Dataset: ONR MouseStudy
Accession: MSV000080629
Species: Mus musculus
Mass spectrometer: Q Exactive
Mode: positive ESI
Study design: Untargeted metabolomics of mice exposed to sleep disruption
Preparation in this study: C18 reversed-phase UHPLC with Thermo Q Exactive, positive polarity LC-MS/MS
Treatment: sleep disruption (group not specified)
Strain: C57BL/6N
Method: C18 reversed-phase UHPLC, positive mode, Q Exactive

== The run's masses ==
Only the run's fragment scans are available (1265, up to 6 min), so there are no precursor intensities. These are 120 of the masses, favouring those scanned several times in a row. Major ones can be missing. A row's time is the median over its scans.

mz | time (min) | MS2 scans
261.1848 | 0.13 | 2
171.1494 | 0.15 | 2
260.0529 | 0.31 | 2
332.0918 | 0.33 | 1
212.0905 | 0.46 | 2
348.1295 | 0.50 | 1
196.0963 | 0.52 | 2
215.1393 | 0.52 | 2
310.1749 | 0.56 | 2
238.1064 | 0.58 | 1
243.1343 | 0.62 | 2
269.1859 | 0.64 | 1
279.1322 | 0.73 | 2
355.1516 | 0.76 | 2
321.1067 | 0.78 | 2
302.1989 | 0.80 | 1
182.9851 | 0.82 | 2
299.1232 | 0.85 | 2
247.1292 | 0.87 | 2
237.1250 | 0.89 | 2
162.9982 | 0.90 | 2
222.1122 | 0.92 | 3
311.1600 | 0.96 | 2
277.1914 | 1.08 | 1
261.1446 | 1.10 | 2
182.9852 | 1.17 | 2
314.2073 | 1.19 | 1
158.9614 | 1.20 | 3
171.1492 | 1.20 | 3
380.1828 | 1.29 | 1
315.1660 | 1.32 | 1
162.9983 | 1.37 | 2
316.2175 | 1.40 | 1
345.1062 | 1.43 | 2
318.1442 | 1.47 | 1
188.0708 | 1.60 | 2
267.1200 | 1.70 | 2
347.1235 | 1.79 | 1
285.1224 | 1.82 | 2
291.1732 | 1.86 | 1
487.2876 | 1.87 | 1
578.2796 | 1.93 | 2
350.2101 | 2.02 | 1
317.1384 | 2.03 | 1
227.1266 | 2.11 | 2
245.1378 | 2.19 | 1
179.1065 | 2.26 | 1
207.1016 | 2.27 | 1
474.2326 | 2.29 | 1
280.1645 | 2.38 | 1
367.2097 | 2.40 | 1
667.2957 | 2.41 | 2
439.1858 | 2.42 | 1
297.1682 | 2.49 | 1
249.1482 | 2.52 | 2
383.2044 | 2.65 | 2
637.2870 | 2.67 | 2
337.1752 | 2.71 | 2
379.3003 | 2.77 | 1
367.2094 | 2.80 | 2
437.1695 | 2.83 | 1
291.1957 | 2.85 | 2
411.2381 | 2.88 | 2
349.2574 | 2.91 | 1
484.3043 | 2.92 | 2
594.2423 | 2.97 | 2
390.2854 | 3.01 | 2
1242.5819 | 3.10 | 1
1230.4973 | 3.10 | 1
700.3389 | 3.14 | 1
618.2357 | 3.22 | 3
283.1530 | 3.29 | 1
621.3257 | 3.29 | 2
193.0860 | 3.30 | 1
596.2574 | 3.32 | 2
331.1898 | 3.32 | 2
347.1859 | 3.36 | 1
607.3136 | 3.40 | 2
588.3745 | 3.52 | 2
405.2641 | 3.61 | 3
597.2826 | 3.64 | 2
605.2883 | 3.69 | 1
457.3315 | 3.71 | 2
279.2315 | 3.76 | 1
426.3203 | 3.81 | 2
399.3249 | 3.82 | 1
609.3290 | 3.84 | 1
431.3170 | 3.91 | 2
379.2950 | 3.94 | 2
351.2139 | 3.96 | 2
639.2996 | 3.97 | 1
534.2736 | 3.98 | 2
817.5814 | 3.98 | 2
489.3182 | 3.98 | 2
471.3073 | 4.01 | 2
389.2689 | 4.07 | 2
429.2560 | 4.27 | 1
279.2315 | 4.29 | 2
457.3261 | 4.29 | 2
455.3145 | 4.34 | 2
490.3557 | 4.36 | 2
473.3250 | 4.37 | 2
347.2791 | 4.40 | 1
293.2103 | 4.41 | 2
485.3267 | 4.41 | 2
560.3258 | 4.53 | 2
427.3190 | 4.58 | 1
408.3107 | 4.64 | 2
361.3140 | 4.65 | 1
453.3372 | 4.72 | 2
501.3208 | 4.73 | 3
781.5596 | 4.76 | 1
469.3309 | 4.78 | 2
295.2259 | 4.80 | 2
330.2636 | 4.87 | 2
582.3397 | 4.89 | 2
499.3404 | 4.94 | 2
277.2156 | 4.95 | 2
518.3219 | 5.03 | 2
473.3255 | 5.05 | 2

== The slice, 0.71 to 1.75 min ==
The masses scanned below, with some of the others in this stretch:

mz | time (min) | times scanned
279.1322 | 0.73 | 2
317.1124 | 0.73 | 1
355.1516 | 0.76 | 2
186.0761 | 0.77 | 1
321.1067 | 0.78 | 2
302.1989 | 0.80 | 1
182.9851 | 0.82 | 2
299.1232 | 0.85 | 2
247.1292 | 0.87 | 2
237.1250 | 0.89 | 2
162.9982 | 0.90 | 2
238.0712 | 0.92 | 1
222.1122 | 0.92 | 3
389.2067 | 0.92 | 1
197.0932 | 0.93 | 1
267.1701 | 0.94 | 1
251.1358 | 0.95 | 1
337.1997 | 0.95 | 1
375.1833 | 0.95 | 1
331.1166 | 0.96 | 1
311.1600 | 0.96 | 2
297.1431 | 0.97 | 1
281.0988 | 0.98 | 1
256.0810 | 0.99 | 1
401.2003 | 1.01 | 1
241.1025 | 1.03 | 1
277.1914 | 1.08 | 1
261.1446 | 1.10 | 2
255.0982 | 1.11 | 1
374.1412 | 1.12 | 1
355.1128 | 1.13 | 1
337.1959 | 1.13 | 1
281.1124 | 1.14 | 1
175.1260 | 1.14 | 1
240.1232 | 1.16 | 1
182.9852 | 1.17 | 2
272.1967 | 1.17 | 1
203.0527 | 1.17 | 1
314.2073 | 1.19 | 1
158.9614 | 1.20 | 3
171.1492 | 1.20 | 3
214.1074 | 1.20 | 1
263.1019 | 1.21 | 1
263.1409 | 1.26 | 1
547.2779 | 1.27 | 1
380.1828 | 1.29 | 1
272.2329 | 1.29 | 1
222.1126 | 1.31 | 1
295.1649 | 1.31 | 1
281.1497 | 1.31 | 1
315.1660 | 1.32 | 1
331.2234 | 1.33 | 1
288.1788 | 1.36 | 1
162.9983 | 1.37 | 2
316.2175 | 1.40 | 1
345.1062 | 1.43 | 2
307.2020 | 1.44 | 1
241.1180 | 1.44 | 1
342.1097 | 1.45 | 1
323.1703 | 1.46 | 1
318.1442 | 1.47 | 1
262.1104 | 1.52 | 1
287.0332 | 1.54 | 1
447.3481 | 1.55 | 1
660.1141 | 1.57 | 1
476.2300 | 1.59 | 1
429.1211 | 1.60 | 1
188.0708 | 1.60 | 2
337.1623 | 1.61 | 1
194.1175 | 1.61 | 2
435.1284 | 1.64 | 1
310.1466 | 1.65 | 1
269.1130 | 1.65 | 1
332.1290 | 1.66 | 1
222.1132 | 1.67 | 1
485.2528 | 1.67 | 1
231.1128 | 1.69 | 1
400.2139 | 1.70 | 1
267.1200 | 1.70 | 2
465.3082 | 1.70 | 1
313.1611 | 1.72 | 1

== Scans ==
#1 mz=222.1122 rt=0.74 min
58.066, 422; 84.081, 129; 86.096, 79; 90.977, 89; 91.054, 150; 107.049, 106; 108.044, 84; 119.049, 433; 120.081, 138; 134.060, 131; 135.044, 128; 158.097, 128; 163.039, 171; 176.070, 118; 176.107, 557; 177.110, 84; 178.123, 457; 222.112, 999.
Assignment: Ion C12H16NO3+, likely [M+H]+ of C12H15NO3; structure open. (p = 0.76).
Peaks: m/z 222.112 precursor | m/z 178.123 C11H16NO+ (loss of CO2) | m/z 176.107 C11H14NO+ (loss of CH2O2) | m/z 176.070 C10H10NO2+ (loss of C2H6O) | m/z 163.039 C9H7O3+ (loss of C3H9N) | m/z 158.097 C11H12N+ (loss of CH2O2 + H2O) | m/z 135.044 C8H7O2+ (loss of C4H9NO) | m/z 134.060 C8H8NO+ (loss of C4H8O2) | m/z 120.081 C8H10N+ | m/z 119.049 C8H7O+ | m/z 108.044 C6H6NO+ | m/z 107.049 C7H7O+ | m/z 91.054 C7H7+ | m/z 86.096 C5H12N+ | m/z 84.081 C5H10N+ | m/z 58.066 C3H8N+

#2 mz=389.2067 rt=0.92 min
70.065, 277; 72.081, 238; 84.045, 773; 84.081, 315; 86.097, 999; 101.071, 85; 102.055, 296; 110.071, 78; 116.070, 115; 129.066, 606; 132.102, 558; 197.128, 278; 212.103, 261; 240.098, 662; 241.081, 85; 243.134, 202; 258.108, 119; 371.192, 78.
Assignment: Fragments with one fitting formula: 116.070 C5H10NO2+, 102.055 C4H8NO2+, 101.071 C4H9N2O+, 86.097 C5H12N+, 84.081 C5H10N+, 84.045 C4H6NO+, 72.081 C4H10N+, 70.065 C4H8N+. Tentative formulas, best first: C21H29N2O5+ 0.33. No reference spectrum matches.

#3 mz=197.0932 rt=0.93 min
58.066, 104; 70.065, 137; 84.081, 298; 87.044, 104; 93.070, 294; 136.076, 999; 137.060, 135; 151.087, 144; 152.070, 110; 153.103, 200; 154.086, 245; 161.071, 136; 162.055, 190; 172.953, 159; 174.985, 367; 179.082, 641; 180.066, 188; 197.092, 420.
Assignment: Ion C9H13N2O3+, likely [M+H]+ of C9H12N2O3; structure open. (p = 0.72).
Peaks: m/z 197.092 precursor | m/z 180.066 C9H10NO3+ (loss of NH3) | m/z 179.082 C9H11N2O2+ (loss of H2O) | m/z 162.055 C9H8NO2+ (loss of H2O + NH3) | m/z 161.071 C9H9N2O+ (loss of 2 H2O) | m/z 154.086 C8H12NO2+ (loss of HNCO) | m/z 153.103 C8H13N2O+ (loss of CO2) | m/z 152.070 C8H10NO2+ (loss of CH3NO) | m/z 151.087 C8H11N2O+ (loss of CH2O2) | m/z 137.060 C8H9O2+ (loss of CH4N2O) | m/z 136.076 C8H10NO+ (loss of CH3NO2) | m/z 93.070 C7H9+ | m/z 87.044 C4H7O2+ | m/z 84.081 C5H10N+ | m/z 70.065 C4H8N+ | m/z 58.066 C3H8N+

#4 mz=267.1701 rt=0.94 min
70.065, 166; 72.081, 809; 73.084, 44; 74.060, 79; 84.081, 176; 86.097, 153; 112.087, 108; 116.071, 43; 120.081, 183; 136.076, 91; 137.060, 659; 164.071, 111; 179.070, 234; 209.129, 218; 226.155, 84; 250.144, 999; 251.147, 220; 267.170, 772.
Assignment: [M+H]+ of C14H22N2O3; best candidate, uncertain: COc1cc(CCC(=O)NCCCCN)ccc1O. (p = 0.59).
Structure candidates for C14H22N2O3 [M+H]+, most likely first: COc1cc(CCC(=O)NCCCCN)ccc1O 59% | COc1ccc(CCC(=O)NCCCCN)cc1O (in silico) 4% | something else 37%
Peaks: m/z 267.170 precursor | m/z 250.144 C14H20NO3+ (loss of NH3) | m/z 209.129 C11H17N2O2+ (loss of C3H6O) | m/z 179.070 C10H11O3+ (loss of C4H12N2) | m/z 164.071 C9H10NO2+ | m/z 137.060 C8H9O2+ | m/z 136.076 C8H10NO+ | m/z 120.081 C8H10N+ | m/z 116.071 C5H10NO2+ | m/z 86.097 C5H12N+ | m/z 84.081 C5H10N+ | m/z 74.060 C3H8NO+ | m/z 72.081 C4H10N+ | m/z 70.065 C4H8N+

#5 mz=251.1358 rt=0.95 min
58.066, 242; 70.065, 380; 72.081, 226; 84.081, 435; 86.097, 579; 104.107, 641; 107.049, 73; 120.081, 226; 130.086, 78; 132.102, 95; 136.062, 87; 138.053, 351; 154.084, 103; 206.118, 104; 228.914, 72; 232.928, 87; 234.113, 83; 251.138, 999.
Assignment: Ion C11H20N2NaO3+, likely [M+Na]+ of C11H20N2O3; structure open. (p = 0.86).
Peaks: m/z 251.138 precursor | m/z 154.084 C6H13NNaO2+ (loss of C5H7NO) | m/z 138.053 C5H9NNaO2+ | m/z 132.102 C6H14NO2+ | m/z 130.086 C6H12NO2+ | m/z 120.081 C8H10N+ | m/z 107.049 C7H7O+ | m/z 104.107 C5H14NO+ | m/z 86.097 C5H12N+ | m/z 84.081 C5H10N+ | m/z 72.081 C4H10N+ | m/z 70.065 C4H8N+ | m/z 58.066 C3H8N+

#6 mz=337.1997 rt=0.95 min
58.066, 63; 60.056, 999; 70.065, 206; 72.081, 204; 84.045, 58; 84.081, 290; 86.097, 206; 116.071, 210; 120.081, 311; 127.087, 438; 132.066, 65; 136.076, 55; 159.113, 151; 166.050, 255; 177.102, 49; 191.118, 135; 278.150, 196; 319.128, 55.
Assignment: Fragments with one fitting formula: 132.066 C5H10NO3+, 120.081 C8H10N+, 116.071 C5H10NO2+, 86.097 C5H12N+, 84.081 C5H10N+, 84.045 C4H6NO+, 72.081 C4H10N+, 70.065 C4H8N+, 58.066 C3H8N+. No confident formula. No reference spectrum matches.

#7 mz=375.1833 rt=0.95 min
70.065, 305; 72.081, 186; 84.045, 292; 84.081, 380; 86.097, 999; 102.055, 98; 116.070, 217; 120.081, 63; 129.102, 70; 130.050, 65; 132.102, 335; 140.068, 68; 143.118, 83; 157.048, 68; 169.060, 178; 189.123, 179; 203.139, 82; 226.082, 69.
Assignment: Ion C15H27N4O7+, likely [M+H]+ of C15H26N4O7; structure open. (p = 0.89).
Peaks: m/z 226.082 C9H12N3O4+ | m/z 203.139 C9H19N2O3+ | m/z 189.123 C8H17N2O3+ | m/z 169.060 C7H9N2O3+ | m/z 143.118 C7H15N2O+ | m/z 132.102 C6H14NO2+ | m/z 130.050 C5H8NO3+ | m/z 129.102 C6H13N2O+ | m/z 120.081 C8H10N+ | m/z 116.070 C5H10NO2+ | m/z 102.055 C4H8NO2+ | m/z 86.097 C5H12N+ | m/z 84.081 C5H10N+ | m/z 84.045 C4H6NO+ | m/z 72.081 C4H10N+ | m/z 70.065 C4H8N+

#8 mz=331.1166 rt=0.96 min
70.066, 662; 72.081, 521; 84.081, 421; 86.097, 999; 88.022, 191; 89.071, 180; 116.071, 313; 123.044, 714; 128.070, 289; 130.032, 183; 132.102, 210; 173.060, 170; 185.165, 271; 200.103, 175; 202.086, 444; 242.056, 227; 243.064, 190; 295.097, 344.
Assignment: Mass differences fit 2 H2O to 295.097. Fragments with one fitting formula: 116.071 C5H10NO2+, 89.071 C3H9N2O+, 86.097 C5H12N+, 84.081 C5H10N+, 72.081 C4H10N+, 70.066 C4H8N+. No confident formula. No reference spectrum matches.

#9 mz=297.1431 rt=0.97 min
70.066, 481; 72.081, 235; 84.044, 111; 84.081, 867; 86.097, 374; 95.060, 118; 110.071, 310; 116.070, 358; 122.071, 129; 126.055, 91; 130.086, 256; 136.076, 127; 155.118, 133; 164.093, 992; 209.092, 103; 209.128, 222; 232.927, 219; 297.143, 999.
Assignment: Ion C14H21N2O5+, likely [M+H]+ of C14H20N2O5; structure open. This scan alone may not settle the call. (p = 0.89).
Structure candidates, most likely first: CC(=O)NC(CCCCn1cc(O)c(=O)cc1C)C(=O)O as [M+H]+ (in silico) 5% | CC(=O)NC(CCCCn1ccc(=O)c(O)c1C)C(=O)O as [M+H]+ (in silico) 4% | CC(=O)NC(CCCC[n+]1cc(O)cc(CO)c1)C(=O)O as [M]+ 4% | something else 87%
Peaks: m/z 297.143 precursor | m/z 209.128 C11H17N2O2+ (loss of C3H4O3) | m/z 209.092 C10H13N2O3+ (loss of C4H8O2) | m/z 155.118 C8H15N2O+ | m/z 136.076 C8H10NO+ | m/z 130.086 C6H12NO2+ | m/z 126.055 C6H8NO2+ | m/z 116.070 C5H10NO2+ | m/z 95.060 C5H7N2+ | m/z 86.097 C5H12N+ | m/z 84.081 C5H10N+ | m/z 84.044 C4H6NO+ | m/z 72.081 C4H10N+ | m/z 70.066 C4H8N+

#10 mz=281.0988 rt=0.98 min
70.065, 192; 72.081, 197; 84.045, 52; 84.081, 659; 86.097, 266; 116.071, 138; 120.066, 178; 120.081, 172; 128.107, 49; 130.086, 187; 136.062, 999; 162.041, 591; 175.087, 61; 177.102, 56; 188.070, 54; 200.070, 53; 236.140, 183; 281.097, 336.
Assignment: [M+H]+ of C10H12N6O4, probably 3-hydroxy-2-(7H-purin-6-ylcarbamoylamino)butanoic acid, CC(O)C(NC(=O)Nc1ncnc2nc[nH]c12)C(=O)O. (p = 0.73).
Structure candidates for C10H12N6O4 [M+H]+, most likely first: 3-hydroxy-2-(7H-purin-6-ylcarbamoylamino)butanoic acid, CC(O)C(NC(=O)Nc1ncnc2nc[nH]c12)C(=O)O 73% | something else 27%
Peaks: m/z 281.097 precursor | m/z 162.041 C6H4N5O+ from *C(=O)Nc1ncnc2nc[nH]c12 | m/z 120.066 C4H10NO3+ from *NC(C(=O)O)C(C)O | m/z 116.071 C5H10NO2+ | m/z 84.081 C5H10N+ | m/z 84.045 C4H6NO+ | m/z 72.081 C4H10N+ | m/z 70.065 C4H8N+

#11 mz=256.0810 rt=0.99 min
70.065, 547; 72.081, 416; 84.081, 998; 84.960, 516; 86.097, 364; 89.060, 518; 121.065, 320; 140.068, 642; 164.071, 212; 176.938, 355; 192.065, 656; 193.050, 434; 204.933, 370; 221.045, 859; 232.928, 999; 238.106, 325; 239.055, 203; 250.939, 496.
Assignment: Tentative composition C11H14NO6+. (p = 0.70).
Peaks: m/z 239.055 C11H11O6+ (loss of NH3) | m/z 221.045 C11H9O5+ (loss of H2O + NH3) | m/z 193.050 C10H9O4+ (loss of CH5NO2) | m/z 192.065 C10H10NO3+ (loss of CH2O2 + H2O) | m/z 164.071 C9H10NO2+ (loss of C2H4O4) | m/z 121.065 C8H9O+ | m/z 89.060 C4H9O2+

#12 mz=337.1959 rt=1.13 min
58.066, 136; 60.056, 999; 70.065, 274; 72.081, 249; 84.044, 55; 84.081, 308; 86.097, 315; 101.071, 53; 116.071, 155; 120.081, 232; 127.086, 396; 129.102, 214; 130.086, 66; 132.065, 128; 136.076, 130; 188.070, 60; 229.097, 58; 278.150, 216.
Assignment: Fragments with one fitting formula: 132.065 C5H10NO3+, 120.081 C8H10N+, 116.071 C5H10NO2+, 101.071 C4H9N2O+, 86.097 C5H12N+, 84.081 C5H10N+, 84.044 C4H6NO+, 72.081 C4H10N+, 70.065 C4H8N+, 58.066 C3H8N+. Tentative formulas, best first: C14H29N2O7+ 0.15. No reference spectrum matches.

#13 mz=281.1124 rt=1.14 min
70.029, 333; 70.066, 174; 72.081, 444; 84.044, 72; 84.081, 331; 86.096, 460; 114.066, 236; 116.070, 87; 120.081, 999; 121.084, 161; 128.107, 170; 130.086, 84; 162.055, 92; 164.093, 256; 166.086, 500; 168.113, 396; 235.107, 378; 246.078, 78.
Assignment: [M+H]+ of C13H16N2O5; probably Asp-Phe, NC(CC(=O)O)C(=O)NC(Cc1ccccc1)C(=O)O or a near isomer. (p = 0.71).
Structure candidates for C13H16N2O5 [M+H]+, most likely first: Asp-Phe, NC(CC(=O)O)C(=O)NC(Cc1ccccc1)C(=O)O 46% | beta-aspartyl-phenylalanine, NC(CC(=O)NC(Cc1ccccc1)C(=O)O)C(=O)O 8% | something else 46%
Peaks: m/z 235.107 C12H15N2O3+ (loss of CH2O2) | m/z 166.086 C9H12NO2+ | m/z 162.055 C9H8NO2+ | m/z 130.086 C6H12NO2+ | m/z 128.107 C7H14NO+ | m/z 120.081 C8H10N+ | m/z 116.070 C5H10NO2+ | m/z 86.096 C5H12N+ | m/z 84.081 C5H10N+ | m/z 84.044 C4H6NO+ | m/z 72.081 C4H10N+ | m/z 70.066 C4H8N+ | m/z 70.029 C3H4NO+

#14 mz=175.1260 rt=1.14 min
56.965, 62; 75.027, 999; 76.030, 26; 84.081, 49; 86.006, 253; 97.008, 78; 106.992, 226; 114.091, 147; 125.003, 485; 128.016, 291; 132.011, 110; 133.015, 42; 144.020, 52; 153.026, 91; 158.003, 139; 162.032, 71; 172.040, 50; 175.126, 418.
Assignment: Tentative composition C8H19N2S+. This scan alone may not settle the call.

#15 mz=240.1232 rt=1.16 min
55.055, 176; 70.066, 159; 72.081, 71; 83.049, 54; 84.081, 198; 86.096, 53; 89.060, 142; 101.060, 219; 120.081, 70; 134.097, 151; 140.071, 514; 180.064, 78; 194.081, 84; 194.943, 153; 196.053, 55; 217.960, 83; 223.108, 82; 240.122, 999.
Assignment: Tentative composition C12H18NO4+. (p = 0.53).
Peaks: m/z 240.122 precursor | m/z 194.081 C10H12NO3+ (loss of C2H6O) | m/z 180.064 C9H10NO3+ (loss of C3H8O) | m/z 140.071 C7H10NO2+ | m/z 134.097 C9H12N+ | m/z 120.081 C8H10N+ | m/z 101.060 C5H9O2+ | m/z 89.060 C4H9O2+ | m/z 86.096 C5H12N+ | m/z 84.081 C5H10N+ | m/z 83.049 C5H7O+ | m/z 72.081 C4H10N+ | m/z 70.066 C4H8N+ | m/z 55.055 C4H7+

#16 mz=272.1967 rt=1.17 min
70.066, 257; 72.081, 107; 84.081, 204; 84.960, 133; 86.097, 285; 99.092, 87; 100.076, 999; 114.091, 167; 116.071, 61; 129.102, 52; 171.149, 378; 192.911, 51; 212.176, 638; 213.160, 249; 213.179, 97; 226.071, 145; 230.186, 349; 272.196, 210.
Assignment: [M+H]+ of C13H25N3O3; best candidate, uncertain: N-[4-[3-acetamidopropyl(acetyl)amino]butyl]acetamide, CC(=O)NCCCCN(CCCNC(C)=O)C(C)=O. (p = 0.55).
Structure candidates for C13H25N3O3 [M+H]+, most likely first: N-[4-[3-acetamidopropyl(acetyl)amino]butyl]acetamide, CC(=O)NCCCCN(CCCNC(C)=O)C(C)=O 55% | something else 45%
Peaks: m/z 272.196 precursor | m/z 230.186 C11H24N3O2+ (loss of C2H2O) | m/z 213.160 C11H21N2O2+ (loss of C2H5NO) | m/z 212.176 C11H22N3O+ (loss of C2H4O2) | m/z 171.149 C9H19N2O+ | m/z 129.102 C6H13N2O+ | m/z 116.071 C5H10NO2+ | m/z 114.091 C6H12NO+ | m/z 100.076 C5H10NO+ | m/z 99.092 C5H11N2+ | m/z 86.097 C5H12N+ | m/z 84.081 C5H10N+ | m/z 72.081 C4H10N+ | m/z 70.066 C4H8N+

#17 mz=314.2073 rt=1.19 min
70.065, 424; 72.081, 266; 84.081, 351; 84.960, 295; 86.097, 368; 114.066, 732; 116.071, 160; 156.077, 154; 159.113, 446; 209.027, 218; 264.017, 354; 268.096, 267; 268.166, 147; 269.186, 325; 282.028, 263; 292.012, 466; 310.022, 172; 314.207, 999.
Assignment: Ion C15H28N3O4+, likely [M+H]+ of C15H27N3O4; structure open. (p = 0.74).
Peaks: m/z 314.207 precursor | m/z 269.186 C14H25N2O3+ (loss of CH3NO) | m/z 268.166 C13H22N3O3+ (loss of C2H6O) | m/z 159.113 C7H15N2O2+ | m/z 156.077 C6H10N3O2+ | m/z 114.066 C4H8N3O+ | m/z 86.097 C5H12N+ | m/z 84.081 C5H10N+ | m/z 72.081 C4H10N+ | m/z 70.065 C4H8N+

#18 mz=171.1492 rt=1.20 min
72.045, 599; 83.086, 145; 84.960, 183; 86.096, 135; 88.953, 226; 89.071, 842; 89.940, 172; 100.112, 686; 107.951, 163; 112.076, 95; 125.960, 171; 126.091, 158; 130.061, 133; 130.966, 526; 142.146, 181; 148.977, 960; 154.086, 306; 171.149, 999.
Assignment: Ion C9H19N2O+, likely [M+H]+ of C9H18N2O; structure open.

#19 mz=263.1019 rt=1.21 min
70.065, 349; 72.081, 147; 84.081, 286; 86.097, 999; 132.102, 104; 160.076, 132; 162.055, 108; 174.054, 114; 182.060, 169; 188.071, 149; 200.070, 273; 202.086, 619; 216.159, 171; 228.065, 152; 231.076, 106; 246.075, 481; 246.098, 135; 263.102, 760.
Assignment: Ion C13H15N2O4+, likely [M+H]+ of C13H14N2O4; structure open. (p = 0.92).
Peaks: m/z 263.102 precursor | m/z 246.075 C13H12NO4+ (loss of NH3) | m/z 231.076 C12H11N2O3+ (loss of CH4O) | m/z 228.065 C13H10NO3+ (loss of H2O + NH3) | m/z 202.086 C12H12NO2+ (loss of CH3NO2) | m/z 200.070 C12H10NO2+ (loss of CH5NO2) | m/z 188.071 C11H10NO2+ (loss of C2H5NO2) | m/z 182.060 C12H8NO+ | m/z 174.054 C10H8NO2+ (loss of C3H7NO2) | m/z 162.055 C9H8NO2+ | m/z 160.076 C10H10NO+ | m/z 84.081 C5H10N+ | m/z 72.081 C4H10N+ | m/z 70.065 C4H8N+

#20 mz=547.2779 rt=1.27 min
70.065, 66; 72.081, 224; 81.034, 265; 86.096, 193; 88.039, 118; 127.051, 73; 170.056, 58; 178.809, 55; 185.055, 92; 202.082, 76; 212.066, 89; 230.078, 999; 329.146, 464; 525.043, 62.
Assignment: Fragments with one fitting formula: 88.039 C3H6NO2+, 86.096 C5H12N+, 72.081 C4H10N+, 70.065 C4H8N+. No confident formula. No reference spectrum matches.

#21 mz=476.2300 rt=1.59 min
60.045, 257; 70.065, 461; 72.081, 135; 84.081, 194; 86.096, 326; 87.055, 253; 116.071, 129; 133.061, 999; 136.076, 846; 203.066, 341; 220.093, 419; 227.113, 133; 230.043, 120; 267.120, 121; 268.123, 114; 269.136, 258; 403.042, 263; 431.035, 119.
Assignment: Fragments with one fitting formula: 116.071 C5H10NO2+, 87.055 C3H7N2O+, 86.096 C5H12N+, 84.081 C5H10N+, 72.081 C4H10N+, 70.065 C4H8N+, 60.045 C2H6NO+. No confident formula. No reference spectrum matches.

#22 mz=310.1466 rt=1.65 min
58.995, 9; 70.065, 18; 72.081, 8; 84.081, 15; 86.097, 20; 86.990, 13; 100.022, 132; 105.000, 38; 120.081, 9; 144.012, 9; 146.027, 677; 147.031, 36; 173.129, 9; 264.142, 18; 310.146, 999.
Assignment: Formula C16H23NO3S ([M+H]+), rings plus double bonds: 6. No structure assigned.
Peaks: m/z 310.146 precursor | m/z 146.027 C5H8NO2S+ | m/z 105.000 C3H5O2S+ | m/z 100.022 C4H6NS+

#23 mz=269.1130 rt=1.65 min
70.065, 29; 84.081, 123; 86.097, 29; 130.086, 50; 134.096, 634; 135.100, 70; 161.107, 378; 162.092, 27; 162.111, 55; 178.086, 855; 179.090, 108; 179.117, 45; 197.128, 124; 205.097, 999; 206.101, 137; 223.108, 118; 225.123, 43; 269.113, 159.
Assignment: Ion C12H17N2O5+, likely [M+H]+ of C12H16N2O5; structure open. (p = 0.99).
Structure candidates for C12H16N2O5 [M+H]+, most likely first: NC(CCCCn1c(C=O)ccc1C(=O)O)C(=O)O (in silico) 18% | something else 82%
Peaks: m/z 269.113 precursor | m/z 225.123 C11H17N2O3+ (loss of CO2) | m/z 223.108 C11H15N2O3+ (loss of CH2O2) | m/z 205.097 C11H13N2O2+ (loss of CH2O2 + H2O) | m/z 197.128 C10H17N2O2+ (loss of C2O3) | m/z 179.117 C10H15N2O+ (loss of C2H2O4) | m/z 178.086 C10H12NO2+ (loss of C2H5NO3) | m/z 161.107 C10H13N2+ | m/z 134.096 C9H12N+ | m/z 130.086 C6H12NO2+ | m/z 84.081 C5H10N+

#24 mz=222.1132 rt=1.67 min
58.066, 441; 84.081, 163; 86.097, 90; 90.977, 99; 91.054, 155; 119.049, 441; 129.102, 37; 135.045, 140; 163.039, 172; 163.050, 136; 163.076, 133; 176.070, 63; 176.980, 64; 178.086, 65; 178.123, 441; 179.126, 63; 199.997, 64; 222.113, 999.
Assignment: The ion is C12H16NO3+. (p = 1.00).
Structure candidates for C12H16NO3 [M]+, most likely first: C[N+](C)(C)CC(=O)c1ccc(C(=O)O)cc1 (in silico) 9% | C[N+](C)(C)C(C(=O)O)C(=O)c1ccccc1 (in silico) 7% | something else 84%
Peaks: m/z 222.113 precursor | m/z 178.123 C11H16NO+ (loss of CO2) | m/z 178.086 C10H12NO2+ (loss of C2H4O) | m/z 176.070 C10H10NO2+ (loss of C2H6O) | m/z 163.076 C10H11O2+ (loss of C2H5NO) | m/z 163.039 C9H7O3+ (loss of C3H9N) | m/z 135.045 C8H7O2+ (loss of C4H9NO) | m/z 119.049 C8H7O+ | m/z 91.054 C7H7+ | m/z 86.097 C5H12N+ | m/z 84.081 C5H10N+ | m/z 58.066 C3H8N+

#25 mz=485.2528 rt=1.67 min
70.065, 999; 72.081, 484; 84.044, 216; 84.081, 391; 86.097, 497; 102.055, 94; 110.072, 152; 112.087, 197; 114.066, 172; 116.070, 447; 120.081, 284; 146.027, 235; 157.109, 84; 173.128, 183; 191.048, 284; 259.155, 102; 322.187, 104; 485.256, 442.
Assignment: [M+H]+ of C24H32N6O5; a weak lead is Arg-Phe-Tyr, NC(N)=NCCCC(N)C(=O)NC(Cc1ccccc1)C(=O)NC(Cc1ccc(O)cc1)C(=O)O or something close to it. (p = 0.53).
Peaks: m/z 485.256 precursor | m/z 322.187 C15H24N5O3+ | m/z 173.128 C8H17N2O2+ | m/z 157.109 C6H13N4O+ | m/z 120.081 C8H10N+ | m/z 116.070 C5H10NO2+ | m/z 114.066 C4H8N3O+ | m/z 112.087 C5H10N3+ | m/z 110.072 C5H8N3+ | m/z 102.055 C4H8NO2+ | m/z 86.097 C5H12N+ | m/z 84.081 C5H10N+ | m/z 84.044 C4H6NO+ | m/z 72.081 C4H10N+ | m/z 70.065 C4H8N+

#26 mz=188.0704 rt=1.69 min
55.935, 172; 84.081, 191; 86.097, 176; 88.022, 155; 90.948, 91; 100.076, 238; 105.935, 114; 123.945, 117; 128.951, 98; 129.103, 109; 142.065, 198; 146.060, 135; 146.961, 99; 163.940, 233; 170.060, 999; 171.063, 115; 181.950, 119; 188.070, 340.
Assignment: The ion is C11H10NO2+. May be an in-source fragment.

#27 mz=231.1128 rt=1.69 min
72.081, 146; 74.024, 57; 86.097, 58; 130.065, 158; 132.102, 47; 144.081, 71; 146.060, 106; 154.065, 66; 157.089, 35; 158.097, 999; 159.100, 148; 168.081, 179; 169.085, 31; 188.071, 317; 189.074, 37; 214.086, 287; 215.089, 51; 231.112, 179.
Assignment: Tetrahydroharman-3-carboxylic acid, C13H14N2O2, [M+H]+, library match (level 2). SMILES CC1NC(C(=O)O)Cc2c1[nH]c1ccccc21.
Peaks: m/z 231.112 precursor | m/z 214.086 C13H12NO2+ (loss of NH3) | m/z 188.071 C11H10NO2+ (loss of C2H5N) | m/z 168.081 C12H10N+ (loss of CH5NO2) | m/z 158.097 C11H12N+ (loss of C2H3NO2) | m/z 154.065 C11H8N+ (loss of C2H7NO2) | m/z 146.060 C9H8NO+ (loss of C4H7NO) | m/z 144.081 C10H10N+ (loss of C3H5NO2) | m/z 130.065 C9H8N+ indolylmethyl (quinolinium) | m/z 74.024 C2H4NO2+

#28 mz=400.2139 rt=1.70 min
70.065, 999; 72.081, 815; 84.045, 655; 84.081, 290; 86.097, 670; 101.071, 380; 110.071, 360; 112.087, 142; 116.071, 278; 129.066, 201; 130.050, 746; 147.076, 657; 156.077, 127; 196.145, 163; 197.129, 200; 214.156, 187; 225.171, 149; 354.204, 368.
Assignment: Fragments with one fitting formula: 130.050 C5H8NO3+, 116.071 C5H10NO2+, 101.071 C4H9N2O+, 86.097 C5H12N+, 84.081 C5H10N+, 84.045 C4H6NO+, 72.081 C4H10N+, 70.065 C4H8N+. No confident formula. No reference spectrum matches.

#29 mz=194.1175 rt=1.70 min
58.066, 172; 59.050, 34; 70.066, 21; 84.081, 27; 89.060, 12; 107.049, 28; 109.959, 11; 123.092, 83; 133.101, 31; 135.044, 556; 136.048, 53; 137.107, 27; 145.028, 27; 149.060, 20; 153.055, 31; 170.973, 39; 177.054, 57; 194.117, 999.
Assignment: Ion C11H16NO2+, likely [M+H]+ of C11H15NO2; structure open. (p = 0.87).
Peaks: m/z 194.117 precursor | m/z 135.044 C8H7O2+ (loss of C3H9N) | m/z 133.101 C10H13+ (loss of CH3NO2) | m/z 107.049 C7H7O+ (loss of C4H9NO) | m/z 84.081 C5H10N+ | m/z 59.050 C3H7O+ | m/z 58.066 C3H8N+

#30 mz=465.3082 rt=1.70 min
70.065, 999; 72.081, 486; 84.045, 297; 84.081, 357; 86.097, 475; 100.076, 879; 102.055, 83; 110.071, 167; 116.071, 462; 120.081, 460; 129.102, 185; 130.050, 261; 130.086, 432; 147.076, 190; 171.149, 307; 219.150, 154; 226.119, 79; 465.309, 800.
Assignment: Tentative composition C24H41N4O5+. This scan alone may not settle the call. (p = 0.73).
Peaks: m/z 465.309 precursor | m/z 226.119 C10H16N3O3+ | m/z 219.150 C13H19N2O+ | m/z 171.149 C9H19N2O+ | m/z 147.076 C5H11N2O3+ | m/z 130.086 C6H12NO2+ | m/z 130.050 C5H8NO3+ | m/z 129.102 C6H13N2O+ | m/z 120.081 C8H10N+ | m/z 116.071 C5H10NO2+ | m/z 110.071 C5H8N3+ | m/z 102.055 C4H8NO2+ | m/z 100.076 C5H10NO+ | m/z 86.097 C5H12N+ | m/z 84.081 C5H10N+ | m/z 84.045 C4H6NO+ | m/z 72.081 C4H10N+ | m/z 70.065 C4H8N+

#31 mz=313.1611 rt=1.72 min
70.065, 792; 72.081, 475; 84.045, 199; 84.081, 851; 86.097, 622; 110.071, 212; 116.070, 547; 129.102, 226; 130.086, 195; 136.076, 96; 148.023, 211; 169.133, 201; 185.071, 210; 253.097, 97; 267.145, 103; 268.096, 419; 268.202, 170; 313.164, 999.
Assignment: Fragments with one fitting formula: 116.070 C5H10NO2+, 86.097 C5H12N+, 84.081 C5H10N+, 84.045 C4H6NO+, 72.081 C4H10N+, 70.065 C4H8N+. No confident formula. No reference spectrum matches.

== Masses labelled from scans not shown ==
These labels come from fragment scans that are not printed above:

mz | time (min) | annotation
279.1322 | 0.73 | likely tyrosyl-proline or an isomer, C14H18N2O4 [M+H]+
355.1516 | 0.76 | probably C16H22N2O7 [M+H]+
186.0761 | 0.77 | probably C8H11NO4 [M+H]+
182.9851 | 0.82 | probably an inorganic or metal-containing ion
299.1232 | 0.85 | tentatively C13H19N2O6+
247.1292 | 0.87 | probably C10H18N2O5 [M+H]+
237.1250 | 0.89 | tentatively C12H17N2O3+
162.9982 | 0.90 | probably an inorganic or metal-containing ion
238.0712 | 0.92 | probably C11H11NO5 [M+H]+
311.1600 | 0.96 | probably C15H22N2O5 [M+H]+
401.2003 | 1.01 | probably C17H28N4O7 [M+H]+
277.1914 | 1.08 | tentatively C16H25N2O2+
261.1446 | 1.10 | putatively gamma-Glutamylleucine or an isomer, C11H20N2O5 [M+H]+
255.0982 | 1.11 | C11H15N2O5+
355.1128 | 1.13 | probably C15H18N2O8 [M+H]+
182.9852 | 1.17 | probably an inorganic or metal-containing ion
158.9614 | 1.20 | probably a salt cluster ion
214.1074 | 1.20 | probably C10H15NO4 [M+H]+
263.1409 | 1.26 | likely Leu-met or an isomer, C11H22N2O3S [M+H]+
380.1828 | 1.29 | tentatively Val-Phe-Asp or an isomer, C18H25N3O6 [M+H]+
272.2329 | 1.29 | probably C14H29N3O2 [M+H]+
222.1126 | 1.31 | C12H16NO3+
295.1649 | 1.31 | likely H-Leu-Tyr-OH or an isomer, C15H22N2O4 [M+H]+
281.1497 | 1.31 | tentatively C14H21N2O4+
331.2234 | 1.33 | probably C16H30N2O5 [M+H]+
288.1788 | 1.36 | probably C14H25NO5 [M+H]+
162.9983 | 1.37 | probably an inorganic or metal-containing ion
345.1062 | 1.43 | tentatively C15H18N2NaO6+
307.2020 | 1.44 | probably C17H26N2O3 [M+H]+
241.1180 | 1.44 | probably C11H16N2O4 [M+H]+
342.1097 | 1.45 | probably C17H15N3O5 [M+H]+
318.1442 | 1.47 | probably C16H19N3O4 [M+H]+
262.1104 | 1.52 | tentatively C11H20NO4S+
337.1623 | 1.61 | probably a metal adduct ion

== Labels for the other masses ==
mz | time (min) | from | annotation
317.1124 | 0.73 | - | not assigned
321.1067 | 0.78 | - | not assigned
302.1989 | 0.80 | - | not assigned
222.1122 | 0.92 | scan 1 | probably C12H15NO3 [M+H]+
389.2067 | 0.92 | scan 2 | not assigned
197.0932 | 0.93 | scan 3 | probably C9H12N2O3 [M+H]+
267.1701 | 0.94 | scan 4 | tentatively COc1cc(CCC(=O)NCCCCN)ccc1O, C14H22N2O3 [M+H]+
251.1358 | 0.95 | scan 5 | probably C11H20N2O3 [M+Na]+
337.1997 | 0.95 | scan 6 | not assigned
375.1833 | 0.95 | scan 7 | probably C15H26N4O7 [M+H]+
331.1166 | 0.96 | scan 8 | not assigned
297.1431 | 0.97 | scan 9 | probably C14H20N2O5 [M+H]+
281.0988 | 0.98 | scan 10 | likely 3-hydroxy-2-(7H-purin-6-ylcarbamoylamino)butanoic acid, C10H12N6O4 [M+H]+
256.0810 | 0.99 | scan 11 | tentatively C11H14NO6+
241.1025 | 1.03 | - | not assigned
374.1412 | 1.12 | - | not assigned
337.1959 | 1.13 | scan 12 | not assigned
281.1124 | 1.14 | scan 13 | likely Asp-Phe or an isomer, C13H16N2O5 [M+H]+
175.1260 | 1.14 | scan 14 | tentatively C8H19N2S+
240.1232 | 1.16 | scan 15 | tentatively C12H18NO4+
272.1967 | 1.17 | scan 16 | tentatively N-[4-[3-acetamidopropyl(acetyl)amino]butyl]acetamide, C13H25N3O3 [M+H]+
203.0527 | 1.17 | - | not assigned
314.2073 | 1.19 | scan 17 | probably C15H27N3O4 [M+H]+
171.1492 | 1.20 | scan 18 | probably C9H18N2O [M+H]+
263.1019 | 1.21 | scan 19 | probably C13H14N2O4 [M+H]+
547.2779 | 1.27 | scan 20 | not assigned
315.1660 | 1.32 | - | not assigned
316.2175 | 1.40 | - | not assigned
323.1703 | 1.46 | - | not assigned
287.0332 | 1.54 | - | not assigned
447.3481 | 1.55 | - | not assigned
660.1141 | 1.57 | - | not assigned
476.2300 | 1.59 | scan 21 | not assigned
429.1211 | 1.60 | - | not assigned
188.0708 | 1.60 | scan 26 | probably C11H10NO2+
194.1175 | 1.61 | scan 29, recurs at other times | probably C11H15NO2 [M+H]+ (perhaps background, or a peak's tail)
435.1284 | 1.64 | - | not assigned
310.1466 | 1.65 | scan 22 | probably C16H23NO3S [M+H]+
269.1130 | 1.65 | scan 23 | probably C12H16N2O5 [M+H]+
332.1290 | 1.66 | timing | probably [M+Na]+ of the molecule that gives 310.1466 (C16H23NO3S)
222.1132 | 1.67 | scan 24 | C12H16NO3+
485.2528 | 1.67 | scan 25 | tentatively Arg-Phe-Tyr or an isomer, C24H32N6O5 [M+H]+
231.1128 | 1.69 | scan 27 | putatively Tetrahydroharman-3-carboxylic acid, C13H14N2O2 [M+H]+
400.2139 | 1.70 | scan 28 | not assigned
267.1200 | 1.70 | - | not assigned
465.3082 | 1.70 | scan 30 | tentatively C24H41N4O5+
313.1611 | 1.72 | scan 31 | not assigned

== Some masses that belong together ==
- At 1.65 min, 2 masses probably come from one molecule, C16H23NO3S: 310.1466 [M+H]+ and 332.1290 [M+Na]+.